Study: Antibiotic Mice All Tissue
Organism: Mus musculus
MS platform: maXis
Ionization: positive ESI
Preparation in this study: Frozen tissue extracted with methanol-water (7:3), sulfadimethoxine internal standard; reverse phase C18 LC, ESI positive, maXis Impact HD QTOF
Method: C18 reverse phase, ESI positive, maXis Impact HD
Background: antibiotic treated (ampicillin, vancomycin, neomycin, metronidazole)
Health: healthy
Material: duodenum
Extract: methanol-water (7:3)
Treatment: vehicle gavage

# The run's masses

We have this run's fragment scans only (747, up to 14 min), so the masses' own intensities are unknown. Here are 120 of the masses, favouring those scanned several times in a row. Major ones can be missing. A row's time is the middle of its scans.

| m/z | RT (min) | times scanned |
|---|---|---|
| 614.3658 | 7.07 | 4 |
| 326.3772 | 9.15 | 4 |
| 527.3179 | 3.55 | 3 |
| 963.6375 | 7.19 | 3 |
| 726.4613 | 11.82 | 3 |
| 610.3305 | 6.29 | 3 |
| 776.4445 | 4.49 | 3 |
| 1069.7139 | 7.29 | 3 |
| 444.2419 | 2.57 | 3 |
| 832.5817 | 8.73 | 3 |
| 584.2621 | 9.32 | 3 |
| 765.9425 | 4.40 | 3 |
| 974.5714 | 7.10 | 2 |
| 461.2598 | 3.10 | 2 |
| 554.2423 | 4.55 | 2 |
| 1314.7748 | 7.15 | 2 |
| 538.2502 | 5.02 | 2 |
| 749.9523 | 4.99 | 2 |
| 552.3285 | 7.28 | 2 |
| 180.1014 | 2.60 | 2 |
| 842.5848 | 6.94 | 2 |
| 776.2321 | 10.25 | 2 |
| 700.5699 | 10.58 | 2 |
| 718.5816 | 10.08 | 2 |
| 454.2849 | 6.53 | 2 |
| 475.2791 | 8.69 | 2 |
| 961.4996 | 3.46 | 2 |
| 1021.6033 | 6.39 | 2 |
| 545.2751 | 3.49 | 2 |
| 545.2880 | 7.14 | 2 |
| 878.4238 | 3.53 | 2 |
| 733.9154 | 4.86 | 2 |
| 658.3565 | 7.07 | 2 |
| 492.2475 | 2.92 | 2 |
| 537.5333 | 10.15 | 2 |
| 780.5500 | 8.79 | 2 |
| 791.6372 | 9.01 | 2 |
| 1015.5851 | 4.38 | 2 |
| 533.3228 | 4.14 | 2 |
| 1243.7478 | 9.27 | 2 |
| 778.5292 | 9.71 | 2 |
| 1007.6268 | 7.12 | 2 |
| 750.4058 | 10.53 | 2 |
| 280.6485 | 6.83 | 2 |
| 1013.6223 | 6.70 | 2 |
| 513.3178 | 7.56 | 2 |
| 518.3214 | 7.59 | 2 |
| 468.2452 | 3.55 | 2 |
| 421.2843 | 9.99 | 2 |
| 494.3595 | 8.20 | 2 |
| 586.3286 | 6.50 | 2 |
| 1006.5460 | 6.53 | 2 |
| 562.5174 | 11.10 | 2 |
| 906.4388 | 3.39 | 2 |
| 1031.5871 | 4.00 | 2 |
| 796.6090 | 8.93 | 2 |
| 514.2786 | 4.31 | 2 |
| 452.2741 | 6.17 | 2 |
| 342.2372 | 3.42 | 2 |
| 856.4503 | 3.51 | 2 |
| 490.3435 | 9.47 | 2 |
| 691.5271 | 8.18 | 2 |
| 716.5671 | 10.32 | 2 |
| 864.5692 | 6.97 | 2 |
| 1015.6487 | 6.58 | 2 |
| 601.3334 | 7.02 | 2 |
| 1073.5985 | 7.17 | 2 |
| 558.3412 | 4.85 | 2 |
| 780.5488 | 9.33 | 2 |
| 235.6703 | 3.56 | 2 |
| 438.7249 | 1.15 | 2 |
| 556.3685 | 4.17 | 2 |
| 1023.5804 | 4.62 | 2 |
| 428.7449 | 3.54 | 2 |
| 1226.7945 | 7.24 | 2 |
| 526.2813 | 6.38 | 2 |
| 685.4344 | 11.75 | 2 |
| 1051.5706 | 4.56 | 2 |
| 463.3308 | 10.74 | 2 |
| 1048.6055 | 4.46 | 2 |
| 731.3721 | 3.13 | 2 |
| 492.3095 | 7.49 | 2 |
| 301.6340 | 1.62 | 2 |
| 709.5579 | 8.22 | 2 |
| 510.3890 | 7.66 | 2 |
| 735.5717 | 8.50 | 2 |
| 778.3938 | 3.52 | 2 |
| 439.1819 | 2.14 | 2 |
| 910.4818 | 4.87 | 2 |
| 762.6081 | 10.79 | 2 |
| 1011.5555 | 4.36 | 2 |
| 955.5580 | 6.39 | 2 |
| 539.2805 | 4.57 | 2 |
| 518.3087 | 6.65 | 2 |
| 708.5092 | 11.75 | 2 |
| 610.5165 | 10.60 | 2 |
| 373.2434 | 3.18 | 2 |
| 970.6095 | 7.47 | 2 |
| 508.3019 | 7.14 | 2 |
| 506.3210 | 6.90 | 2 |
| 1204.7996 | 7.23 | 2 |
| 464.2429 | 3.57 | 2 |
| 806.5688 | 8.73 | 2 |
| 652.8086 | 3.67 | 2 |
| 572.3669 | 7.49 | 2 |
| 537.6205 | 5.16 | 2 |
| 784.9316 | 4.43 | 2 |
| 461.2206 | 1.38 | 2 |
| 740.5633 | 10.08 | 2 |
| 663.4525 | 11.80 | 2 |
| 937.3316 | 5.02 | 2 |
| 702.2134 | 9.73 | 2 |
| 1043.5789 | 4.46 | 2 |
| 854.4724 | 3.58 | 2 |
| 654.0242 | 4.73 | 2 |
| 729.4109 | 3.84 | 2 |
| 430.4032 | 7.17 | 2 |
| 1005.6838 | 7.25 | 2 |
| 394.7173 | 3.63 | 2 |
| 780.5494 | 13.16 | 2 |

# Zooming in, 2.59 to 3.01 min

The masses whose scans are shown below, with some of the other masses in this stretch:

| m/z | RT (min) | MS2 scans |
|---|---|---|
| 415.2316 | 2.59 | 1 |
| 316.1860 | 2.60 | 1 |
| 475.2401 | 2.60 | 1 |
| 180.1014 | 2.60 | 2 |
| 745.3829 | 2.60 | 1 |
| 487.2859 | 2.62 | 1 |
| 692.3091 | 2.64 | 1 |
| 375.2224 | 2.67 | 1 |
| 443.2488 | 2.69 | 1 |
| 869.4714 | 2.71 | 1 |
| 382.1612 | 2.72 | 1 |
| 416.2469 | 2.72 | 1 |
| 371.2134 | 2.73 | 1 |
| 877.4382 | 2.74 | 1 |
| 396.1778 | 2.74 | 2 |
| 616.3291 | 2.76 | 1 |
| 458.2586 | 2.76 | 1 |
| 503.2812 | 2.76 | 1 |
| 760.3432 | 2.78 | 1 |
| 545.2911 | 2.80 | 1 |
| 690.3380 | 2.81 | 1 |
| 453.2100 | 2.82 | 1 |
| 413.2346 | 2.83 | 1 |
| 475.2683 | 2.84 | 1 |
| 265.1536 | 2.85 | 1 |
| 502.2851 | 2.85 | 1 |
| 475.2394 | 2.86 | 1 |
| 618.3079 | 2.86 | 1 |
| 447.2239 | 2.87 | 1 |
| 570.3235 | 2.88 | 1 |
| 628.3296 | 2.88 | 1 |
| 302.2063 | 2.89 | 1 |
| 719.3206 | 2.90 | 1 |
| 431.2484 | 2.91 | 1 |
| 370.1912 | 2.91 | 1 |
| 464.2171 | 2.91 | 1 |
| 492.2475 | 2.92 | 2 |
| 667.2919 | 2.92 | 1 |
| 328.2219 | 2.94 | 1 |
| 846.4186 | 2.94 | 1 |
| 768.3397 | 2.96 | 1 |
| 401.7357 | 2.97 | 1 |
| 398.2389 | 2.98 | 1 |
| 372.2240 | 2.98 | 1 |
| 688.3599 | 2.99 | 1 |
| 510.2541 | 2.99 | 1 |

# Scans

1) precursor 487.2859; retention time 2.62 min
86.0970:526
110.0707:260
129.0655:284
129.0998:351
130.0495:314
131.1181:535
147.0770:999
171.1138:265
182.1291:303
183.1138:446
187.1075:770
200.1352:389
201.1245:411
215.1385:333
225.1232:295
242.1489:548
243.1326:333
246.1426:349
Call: By mass alone: 130.0495 C5H8NO3+, 86.0970 C5H12N+. Commonly read as 86.0970 (leucine or isoleucine immonium), though other structures fit. No confident formula. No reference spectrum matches.

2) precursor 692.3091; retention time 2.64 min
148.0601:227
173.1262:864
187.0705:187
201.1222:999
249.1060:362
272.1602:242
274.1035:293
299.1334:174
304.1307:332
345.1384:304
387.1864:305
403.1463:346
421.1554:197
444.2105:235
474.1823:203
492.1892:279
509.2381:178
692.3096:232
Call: No confident formula. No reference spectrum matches.

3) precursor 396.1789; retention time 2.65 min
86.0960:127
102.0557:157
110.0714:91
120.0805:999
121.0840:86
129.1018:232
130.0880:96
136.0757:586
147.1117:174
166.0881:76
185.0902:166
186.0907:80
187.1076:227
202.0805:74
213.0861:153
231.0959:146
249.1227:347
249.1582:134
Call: Ion formula probably C18H26N3O7+. Confidence 0.70.
Fragment ions:
- 86.0960: C5H12N+
- 102.0557: C4H8NO2+
- 110.0714: C5H8N3+
- 120.0805: C8H10N+
- 129.1018: C6H13N2O+
- 136.0757: C8H10NO+
- 147.1117: C6H15N2O2+
- 185.0902: C8H13N2O3+
- 187.1076: C8H15N2O3+
- 202.0805: C7H12N3O4+
- 213.0861: C9H13N2O4+
- 231.0959: C9H15N2O5+
- 249.1227: C13H17N2O3+
- 249.1582: C14H21N2O2+

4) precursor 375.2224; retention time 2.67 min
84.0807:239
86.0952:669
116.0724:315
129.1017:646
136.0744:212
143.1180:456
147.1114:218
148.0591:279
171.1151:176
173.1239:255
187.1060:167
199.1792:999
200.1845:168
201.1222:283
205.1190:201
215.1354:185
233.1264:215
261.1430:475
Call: By mass alone: 147.1114 C6H15N2O2+, 86.0952 C5H12N+, 84.0807 C5H10N+. Commonly read as 86.0952 (leucine or isoleucine immonium), 84.0807 (lysine or pipecolate immonium), though other structures fit. Formula candidates: C16H31N4O6+, score 0.08. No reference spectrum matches.

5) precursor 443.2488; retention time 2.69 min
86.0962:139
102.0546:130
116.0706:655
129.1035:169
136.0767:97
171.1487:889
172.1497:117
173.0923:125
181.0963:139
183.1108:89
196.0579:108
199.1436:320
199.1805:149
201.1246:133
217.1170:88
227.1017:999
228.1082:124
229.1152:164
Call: Ion C20H35N4O7+, likely [M+H]+ of C20H34N4O7; structure open. Confidence 0.94.
Ranked candidates for C20H34N4O7 [M+H]+:
- CC(C)C(N)C(=O)NC(C(=O)NC(CCC(=O)O)C(=O)N1CCCC1C(=O)O)C(C)C (in silico) 0.15
- CCC(C)C(NC(=O)C(C)(C)N)C(=O)NC(CCC(=O)O)C(=O)N1CCCC1C(=O)O (in silico) 0.04
- none of these 0.81
Fragment ions:
- 86.0962: C5H12N+
- 102.0546: C4H8NO2+
- 116.0706: C5H10NO2+
- 136.0767: C8H10NO+
- 171.1487: C9H19N2O+
- 173.0923: C7H13N2O3+
- 181.0963: C9H13N2O2+
- 183.1108: C9H15N2O2+
- 199.1436: C10H19N2O2+
- 199.1805: C11H23N2O+
- 201.1246: C9H17N2O3+
- 217.1170: C9H17N2O4+
- 227.1017: C10H15N2O4+
- 228.1082: C7H18NO7+
- 229.1152: C5H17N4O6+

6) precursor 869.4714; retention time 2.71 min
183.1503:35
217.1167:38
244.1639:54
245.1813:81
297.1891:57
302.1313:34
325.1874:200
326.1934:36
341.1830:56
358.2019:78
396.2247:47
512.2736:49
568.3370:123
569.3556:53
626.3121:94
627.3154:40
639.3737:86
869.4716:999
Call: No confident formula. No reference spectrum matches.

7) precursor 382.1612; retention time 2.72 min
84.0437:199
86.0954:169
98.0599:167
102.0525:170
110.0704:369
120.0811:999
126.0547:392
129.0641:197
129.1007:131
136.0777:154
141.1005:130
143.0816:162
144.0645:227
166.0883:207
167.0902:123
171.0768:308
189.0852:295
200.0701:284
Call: Tentatively Thr-Asp-Phe, CC(O)C(N)C(=O)NC(CC(=O)O)C(=O)NC(Cc1ccccc1)C(=O)O or a related isomer (C17H23N3O7, [M+H]+). Confidence 0.61.
Fragment ions:
- 84.0437: C4H6NO+
- 86.0954: C5H12N+
- 98.0599: C5H8NO+
- 110.0704: C5H8N3+
- 120.0811: C8H10N+
- 126.0547: C6H8NO2+
- 129.0641: C5H9N2O2+
- 129.1007: C6H13N2O+
- 141.1005: C7H13N2O+
- 143.0816: C6H11N2O2+
- 144.0645: C6H10NO3+
- 167.0902: C6H15O5+
- 171.0768: C7H11N2O3+
- 189.0852: C7H13N2O4+
- 200.0701: C12H10NO2+

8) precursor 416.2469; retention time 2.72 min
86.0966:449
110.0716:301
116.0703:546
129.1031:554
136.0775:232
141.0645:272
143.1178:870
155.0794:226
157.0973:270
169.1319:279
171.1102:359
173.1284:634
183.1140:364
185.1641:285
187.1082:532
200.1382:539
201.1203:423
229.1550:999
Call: By mass alone: 129.1031 C6H13N2O+, 116.0703 C5H10NO2+, 86.0966 C5H12N+. Commonly read as 86.0966 (leucine or isoleucine immonium), though other structures fit. No confident formula. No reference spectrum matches.

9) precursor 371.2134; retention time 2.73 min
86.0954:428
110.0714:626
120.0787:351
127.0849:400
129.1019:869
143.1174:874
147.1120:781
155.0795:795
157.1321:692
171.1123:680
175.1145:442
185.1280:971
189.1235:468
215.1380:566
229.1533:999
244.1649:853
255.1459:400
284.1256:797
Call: By mass alone: 86.0954 C5H12N+. Commonly read as 86.0954 (leucine or isoleucine immonium), though other structures fit. No confident formula. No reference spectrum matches.

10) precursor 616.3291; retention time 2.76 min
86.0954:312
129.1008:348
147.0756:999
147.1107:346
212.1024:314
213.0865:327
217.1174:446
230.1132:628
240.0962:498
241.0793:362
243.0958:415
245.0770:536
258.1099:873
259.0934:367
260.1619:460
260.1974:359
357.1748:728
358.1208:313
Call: Ion formula probably C26H46N7O10+. A better scan would help confirm this. Confidence 0.69.
Fragment ions:
- 86.0954: C5H12N+
- 147.0756: C5H11N2O3+
- 212.1024: C9H14N3O3+
- 240.0962: C10H14N3O4+
- 243.0958: C10H15N2O5+
- 260.1974: C12H26N3O3+

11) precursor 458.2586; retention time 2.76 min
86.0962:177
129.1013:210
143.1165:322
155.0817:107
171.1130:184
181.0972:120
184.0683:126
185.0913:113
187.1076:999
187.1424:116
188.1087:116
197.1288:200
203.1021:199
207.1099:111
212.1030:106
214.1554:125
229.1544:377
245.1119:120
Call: By mass alone: 86.0962 C5H12N+. Commonly read as 86.0962 (leucine or isoleucine immonium), though other structures fit. No confident formula. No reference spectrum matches.

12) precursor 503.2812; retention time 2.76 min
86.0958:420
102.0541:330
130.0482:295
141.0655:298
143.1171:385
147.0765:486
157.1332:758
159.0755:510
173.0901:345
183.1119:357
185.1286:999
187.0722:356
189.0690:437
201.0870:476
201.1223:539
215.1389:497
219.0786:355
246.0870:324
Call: Ion C21H39N6O8+, likely [M+H]+ of C21H38N6O8; structure open. A better scan would help confirm this. Confidence 0.76.
Fragment ions:
- 86.0958: C5H12N+
- 102.0541: C4H8NO2+
- 141.0655: C6H9N2O2+
- 143.1171: C7H15N2O+
- 147.0765: C5H11N2O3+
- 157.1332: C8H17N2O+
- 159.0755: C6H11N2O3+
- 183.1119: C9H15N2O2+
- 185.1286: C9H17N2O2+
- 189.0690: C15H9+
- 201.1223: C9H17N2O3+
- 215.1389: C10H19N2O3+
- 246.0870: C12H12N3O3+

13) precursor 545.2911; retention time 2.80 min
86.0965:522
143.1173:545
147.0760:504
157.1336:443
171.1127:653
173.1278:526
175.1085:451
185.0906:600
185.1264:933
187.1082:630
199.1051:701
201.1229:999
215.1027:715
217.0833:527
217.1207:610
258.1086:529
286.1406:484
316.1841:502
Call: By mass alone: 86.0965 C5H12N+. Commonly read as 86.0965 (leucine or isoleucine immonium), though other structures fit. No confident formula. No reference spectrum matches.

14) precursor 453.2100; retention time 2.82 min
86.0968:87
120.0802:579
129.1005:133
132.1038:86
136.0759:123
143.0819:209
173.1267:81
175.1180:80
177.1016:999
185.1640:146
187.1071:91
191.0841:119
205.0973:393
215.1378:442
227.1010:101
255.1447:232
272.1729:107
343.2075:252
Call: By mass alone: 86.0968 C5H12N+. No confident formula. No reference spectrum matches.

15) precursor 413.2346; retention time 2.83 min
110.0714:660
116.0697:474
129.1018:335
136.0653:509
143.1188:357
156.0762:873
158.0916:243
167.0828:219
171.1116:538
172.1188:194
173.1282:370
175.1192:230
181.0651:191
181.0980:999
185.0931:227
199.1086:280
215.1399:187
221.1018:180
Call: By mass alone: 143.1188 C7H15N2O+, 116.0697 C5H10NO2+. No confident formula. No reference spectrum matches.

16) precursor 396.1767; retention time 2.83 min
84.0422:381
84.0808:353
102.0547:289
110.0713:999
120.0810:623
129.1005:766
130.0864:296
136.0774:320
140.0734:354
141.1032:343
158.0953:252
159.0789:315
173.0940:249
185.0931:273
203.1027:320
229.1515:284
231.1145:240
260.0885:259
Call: By mass alone: 141.1032 C7H13N2O+, 120.0810 C8H10N+, 102.0547 C4H8NO2+, 84.0808 C5H10N+. Commonly read as 120.0810 (phenylalanine immonium), 84.0808 (lysine or pipecolate immonium), though other structures fit. No confident formula. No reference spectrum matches.

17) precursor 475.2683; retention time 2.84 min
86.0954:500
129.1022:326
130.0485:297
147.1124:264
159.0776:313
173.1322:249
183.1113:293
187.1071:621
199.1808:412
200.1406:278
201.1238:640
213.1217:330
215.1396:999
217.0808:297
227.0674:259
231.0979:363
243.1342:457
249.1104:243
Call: By mass alone: 173.1322 C13H17+, 86.0954 C5H12N+. Commonly read as 86.0954 (leucine or isoleucine immonium), though other structures fit. No confident formula. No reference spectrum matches.

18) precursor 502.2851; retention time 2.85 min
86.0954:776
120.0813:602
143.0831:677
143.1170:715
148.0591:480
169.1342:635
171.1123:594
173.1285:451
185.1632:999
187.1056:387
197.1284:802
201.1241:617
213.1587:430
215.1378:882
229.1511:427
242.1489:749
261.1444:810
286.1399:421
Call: Ion formula probably C22H40N5O8+. The call may need more than this one scan. Confidence 0.62.
Fragment ions:
- 86.0954: C5H12N+
- 120.0813: C8H10N+
- 143.1170: C7H15N2O+
- 148.0591: C5H10NO4+
- 169.1342: C9H17N2O+
- 171.1123: C8H15N2O2+
- 173.1285: C8H17N2O2+
- 185.1632: C10H21N2O+
- 197.1284: C10H17N2O2+
- 201.1241: C9H17N2O3+
- 213.1587: C11H21N2O2+
- 215.1378: C10H19N2O3+
- 242.1489: C11H20N3O3+
- 261.1444: C11H21N2O5+
- 286.1399: C12H20N3O5+

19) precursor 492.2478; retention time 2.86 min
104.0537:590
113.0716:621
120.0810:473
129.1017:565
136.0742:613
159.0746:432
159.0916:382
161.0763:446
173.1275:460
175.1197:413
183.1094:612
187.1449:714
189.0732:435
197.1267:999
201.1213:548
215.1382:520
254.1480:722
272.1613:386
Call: By mass alone: 120.0810 C8H10N+, 113.0716 C5H9N2O+. Commonly read as 120.0810 (phenylalanine immonium), though other structures fit. No confident formula. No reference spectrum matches.

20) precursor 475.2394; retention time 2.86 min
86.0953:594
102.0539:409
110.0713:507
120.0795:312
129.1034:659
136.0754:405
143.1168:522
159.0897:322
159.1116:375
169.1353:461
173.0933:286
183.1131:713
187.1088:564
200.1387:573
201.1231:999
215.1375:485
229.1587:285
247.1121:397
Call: Ion formula probably C20H35N4O9+. The call may need more than this one scan. Confidence 0.59.
Fragment ions:
- 86.0953: C5H12N+
- 102.0539: C4H8NO2+
- 110.0713: C5H8N3+
- 120.0795: C8H10N+
- 136.0754: C8H10NO+
- 143.1168: C7H15N2O+
- 159.1116: C7H15N2O2+
- 183.1131: C9H15N2O2+
- 187.1088: C8H15N2O3+
- 200.1387: C9H18N3O2+
- 201.1231: C9H17N2O3+
- 215.1375: C10H19N2O3+
- 229.1587: C16H21O+
- 247.1121: C18H15O+

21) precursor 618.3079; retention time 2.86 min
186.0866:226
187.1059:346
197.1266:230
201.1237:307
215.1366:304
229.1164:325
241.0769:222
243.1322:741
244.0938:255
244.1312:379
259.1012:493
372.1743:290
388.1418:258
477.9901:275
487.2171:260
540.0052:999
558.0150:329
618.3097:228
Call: Ion C25H44N7O11+, likely [M+H]+ of C25H43N7O11; structure open. A better scan would help confirm this. Confidence 0.80.
Fragment ions:
- 186.0866: C7H12N3O3+
- 201.1237: C9H17N2O3+
- 243.1322: C11H19N2O4+
- 618.3097: precursor

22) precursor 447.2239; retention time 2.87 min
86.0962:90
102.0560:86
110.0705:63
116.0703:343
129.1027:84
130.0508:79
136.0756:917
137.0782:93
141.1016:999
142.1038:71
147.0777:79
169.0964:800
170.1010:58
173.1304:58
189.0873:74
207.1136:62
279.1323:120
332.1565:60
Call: By mass alone: 129.1027 C6H13N2O+, 116.0703 C5H10NO2+, 102.0560 C4H8NO2+, 86.0962 C5H12N+. No confident formula. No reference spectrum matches.

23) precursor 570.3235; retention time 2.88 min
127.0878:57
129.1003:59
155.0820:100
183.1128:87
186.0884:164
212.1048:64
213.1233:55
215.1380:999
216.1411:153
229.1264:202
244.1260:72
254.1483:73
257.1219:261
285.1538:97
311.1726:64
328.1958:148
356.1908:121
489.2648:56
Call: Ion C25H44N7O8+, likely [M+H]+ of C25H43N7O8; structure open. Confidence 0.71.
Fragment ions:
- 155.0820: C7H11N2O2+
- 183.1128: C9H15N2O2+
- 213.1233: C10H17N2O3+
- 215.1380: C10H19N2O3+
- 244.1260: C5H18N5O6+
- 254.1483: C12H20N3O3+
- 489.2648: C20H37N6O8+

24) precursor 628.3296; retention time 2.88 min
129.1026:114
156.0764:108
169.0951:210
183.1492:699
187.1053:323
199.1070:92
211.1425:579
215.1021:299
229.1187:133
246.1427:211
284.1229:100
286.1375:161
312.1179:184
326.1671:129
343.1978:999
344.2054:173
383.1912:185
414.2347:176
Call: Ion C27H46N7O10+, likely [M+H]+ of C27H45N7O10; structure open. Confidence 0.95.
Fragment ions:
- 129.1026: C6H13N2O+
- 156.0764: C6H10N3O2+
- 183.1492: C10H19N2O+
- 199.1070: C9H15N2O3+
- 211.1425: C11H19N2O2+

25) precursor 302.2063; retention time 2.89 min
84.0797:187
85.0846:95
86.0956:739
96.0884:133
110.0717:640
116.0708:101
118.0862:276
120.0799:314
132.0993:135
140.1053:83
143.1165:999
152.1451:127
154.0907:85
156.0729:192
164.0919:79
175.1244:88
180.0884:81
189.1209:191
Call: Ion C14H28N3O4+, likely [M+H]+ of C14H27N3O4; structure open. A better scan would help confirm this. Confidence 0.72.
Ranked candidates for C14H27N3O4 [M+H]+:
- Leu-Ala-Val, CC(C)CC(N)C(=O)NC(C)C(=O)NC(C(=O)O)C(C)C 0.27
- Ile-Ala-Val, CCC(C)C(N)C(=O)NC(C)C(=O)NC(C(=O)O)C(C)C 0.08
- Ala-Ile-Val, CCC(C)C(NC(=O)C(C)N)C(=O)NC(C(=O)O)C(C)C 0.05
- none of these 0.60
Fragment ions:
- 84.0797: C5H10N+
- 86.0956: C5H12N+
- 110.0717: C5H8N3+
- 116.0708: C5H10NO2+
- 118.0862: C5H12NO2+
- 120.0799: C8H10N+
- 140.1053: C8H14NO+
- 143.1165: C7H15N2O+
- 164.0919: C6H14NO4+

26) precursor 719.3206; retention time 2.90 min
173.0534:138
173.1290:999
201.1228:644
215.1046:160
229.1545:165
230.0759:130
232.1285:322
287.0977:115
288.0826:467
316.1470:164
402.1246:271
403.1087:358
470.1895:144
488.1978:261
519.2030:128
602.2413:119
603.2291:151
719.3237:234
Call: No confident formula. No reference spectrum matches.

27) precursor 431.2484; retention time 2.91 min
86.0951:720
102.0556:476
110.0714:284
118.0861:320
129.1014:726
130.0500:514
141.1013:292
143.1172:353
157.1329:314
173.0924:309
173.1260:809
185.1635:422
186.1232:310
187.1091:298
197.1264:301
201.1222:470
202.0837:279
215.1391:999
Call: By mass alone: 130.0500 C5H8NO3+, 118.0861 C5H12NO2+, 102.0556 C4H8NO2+, 86.0951 C5H12N+. Commonly read as 86.0951 (leucine or isoleucine immonium), though other structures fit. No confident formula. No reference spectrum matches.

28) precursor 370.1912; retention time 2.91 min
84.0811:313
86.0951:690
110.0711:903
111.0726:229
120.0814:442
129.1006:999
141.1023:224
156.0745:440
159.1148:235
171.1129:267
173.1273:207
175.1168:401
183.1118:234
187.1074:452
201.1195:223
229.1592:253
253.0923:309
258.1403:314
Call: By mass alone: 120.0814 C8H10N+, 86.0951 C5H12N+, 84.0811 C5H10N+. Commonly read as 120.0814 (phenylalanine immonium), 86.0951 (leucine or isoleucine immonium), 84.0811 (lysine or pipecolate immonium), though other structures fit. No confident formula. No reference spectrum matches.

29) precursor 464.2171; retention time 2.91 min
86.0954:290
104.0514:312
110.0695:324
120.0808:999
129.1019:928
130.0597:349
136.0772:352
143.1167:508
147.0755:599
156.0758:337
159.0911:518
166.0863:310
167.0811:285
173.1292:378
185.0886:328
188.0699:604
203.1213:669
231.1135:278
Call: By mass alone: 147.0755 C5H11N2O3+, 120.0808 C8H10N+, 86.0954 C5H12N+. Commonly read as 120.0808 (phenylalanine immonium), 86.0954 (leucine or isoleucine immonium), though other structures fit. No confident formula. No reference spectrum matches.

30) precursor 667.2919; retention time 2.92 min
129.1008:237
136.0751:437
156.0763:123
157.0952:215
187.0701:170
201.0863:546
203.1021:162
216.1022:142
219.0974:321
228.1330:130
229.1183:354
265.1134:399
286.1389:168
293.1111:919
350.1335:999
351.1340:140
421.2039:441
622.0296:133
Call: Ion C29H43N6O12+, likely [M+H]+ of C29H42N6O12; structure open. A better scan would help confirm this. Confidence 0.87.
Ranked candidates for C29H42N6O12 [M+H]+:
- CC(NC(=O)C(CCC(=O)O)NC(=O)C(NC(=O)CNC(=O)C(CCC(=O)O)NC(=O)C(N)Cc1ccc(O)cc1)C(C)C)C(=O)O (in silico) 0.15
- none of these 0.85
Fragment ions:
- 136.0751: C8H10NO+
- 156.0763: C6H10N3O2+
- 187.0701: C7H11N2O4+
- 216.1022: C13H14NO2+
- 228.1330: C10H18N3O3+
- 265.1134: C8H17N4O6+
- 286.1389: C12H20N3O5+
- 293.1111: C14H17N2O5+
- 350.1335: C16H20N3O6+

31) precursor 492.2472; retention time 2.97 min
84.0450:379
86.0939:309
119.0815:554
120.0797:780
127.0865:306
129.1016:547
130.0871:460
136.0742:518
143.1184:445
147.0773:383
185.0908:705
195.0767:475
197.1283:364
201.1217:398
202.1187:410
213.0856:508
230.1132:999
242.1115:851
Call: By mass alone: 143.1184 C7H15N2O+, 130.0871 C6H12NO2+, 84.0450 C4H6NO+. Commonly read as 84.0450 (glutamate or glutamine fragment), though other structures fit. No confident formula. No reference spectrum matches.

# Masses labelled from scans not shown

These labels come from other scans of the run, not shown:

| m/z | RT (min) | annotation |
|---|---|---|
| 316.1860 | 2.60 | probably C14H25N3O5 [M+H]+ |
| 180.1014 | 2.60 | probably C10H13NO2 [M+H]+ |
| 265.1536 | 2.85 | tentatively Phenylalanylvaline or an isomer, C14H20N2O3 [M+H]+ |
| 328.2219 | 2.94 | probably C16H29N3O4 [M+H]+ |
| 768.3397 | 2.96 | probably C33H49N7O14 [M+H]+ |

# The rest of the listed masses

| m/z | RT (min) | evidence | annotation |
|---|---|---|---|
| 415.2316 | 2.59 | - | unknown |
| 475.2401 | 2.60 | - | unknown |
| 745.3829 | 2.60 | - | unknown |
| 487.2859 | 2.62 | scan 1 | unknown |
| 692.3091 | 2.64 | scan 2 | unknown |
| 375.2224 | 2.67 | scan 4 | unknown |
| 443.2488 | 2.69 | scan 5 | probably C20H34N4O7 [M+H]+ |
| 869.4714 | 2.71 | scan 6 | unknown |
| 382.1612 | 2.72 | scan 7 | tentatively Thr-Asp-Phe or an isomer, C17H23N3O7 [M+H]+ |
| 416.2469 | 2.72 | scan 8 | unknown |
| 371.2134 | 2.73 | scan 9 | unknown |
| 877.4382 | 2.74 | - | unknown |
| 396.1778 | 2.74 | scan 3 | tentatively C18H26N3O7+ |
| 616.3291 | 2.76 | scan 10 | tentatively C26H46N7O10+ |
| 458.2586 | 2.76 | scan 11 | unknown |
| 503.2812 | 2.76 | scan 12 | probably C21H38N6O8 [M+H]+ |
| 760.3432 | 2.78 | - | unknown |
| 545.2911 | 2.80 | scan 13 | unknown |
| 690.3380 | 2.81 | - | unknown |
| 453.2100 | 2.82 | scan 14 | unknown |
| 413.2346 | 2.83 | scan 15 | unknown |
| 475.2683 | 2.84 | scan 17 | unknown |
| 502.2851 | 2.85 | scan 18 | tentatively C22H40N5O8+ |
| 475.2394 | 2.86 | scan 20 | tentatively C20H35N4O9+ |
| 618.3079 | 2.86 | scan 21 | probably C25H43N7O11 [M+H]+ |
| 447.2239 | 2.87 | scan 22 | unknown |
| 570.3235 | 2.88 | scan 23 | probably C25H43N7O8 [M+H]+ |
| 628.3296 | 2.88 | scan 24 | probably C27H45N7O10 [M+H]+ |
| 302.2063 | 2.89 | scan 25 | probably C14H27N3O4 [M+H]+ |
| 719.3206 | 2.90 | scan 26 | unknown |
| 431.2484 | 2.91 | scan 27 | unknown |
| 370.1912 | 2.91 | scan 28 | unknown |
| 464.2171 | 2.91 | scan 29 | unknown |
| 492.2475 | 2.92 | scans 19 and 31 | unknown |
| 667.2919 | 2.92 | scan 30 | probably C29H42N6O12 [M+H]+ |
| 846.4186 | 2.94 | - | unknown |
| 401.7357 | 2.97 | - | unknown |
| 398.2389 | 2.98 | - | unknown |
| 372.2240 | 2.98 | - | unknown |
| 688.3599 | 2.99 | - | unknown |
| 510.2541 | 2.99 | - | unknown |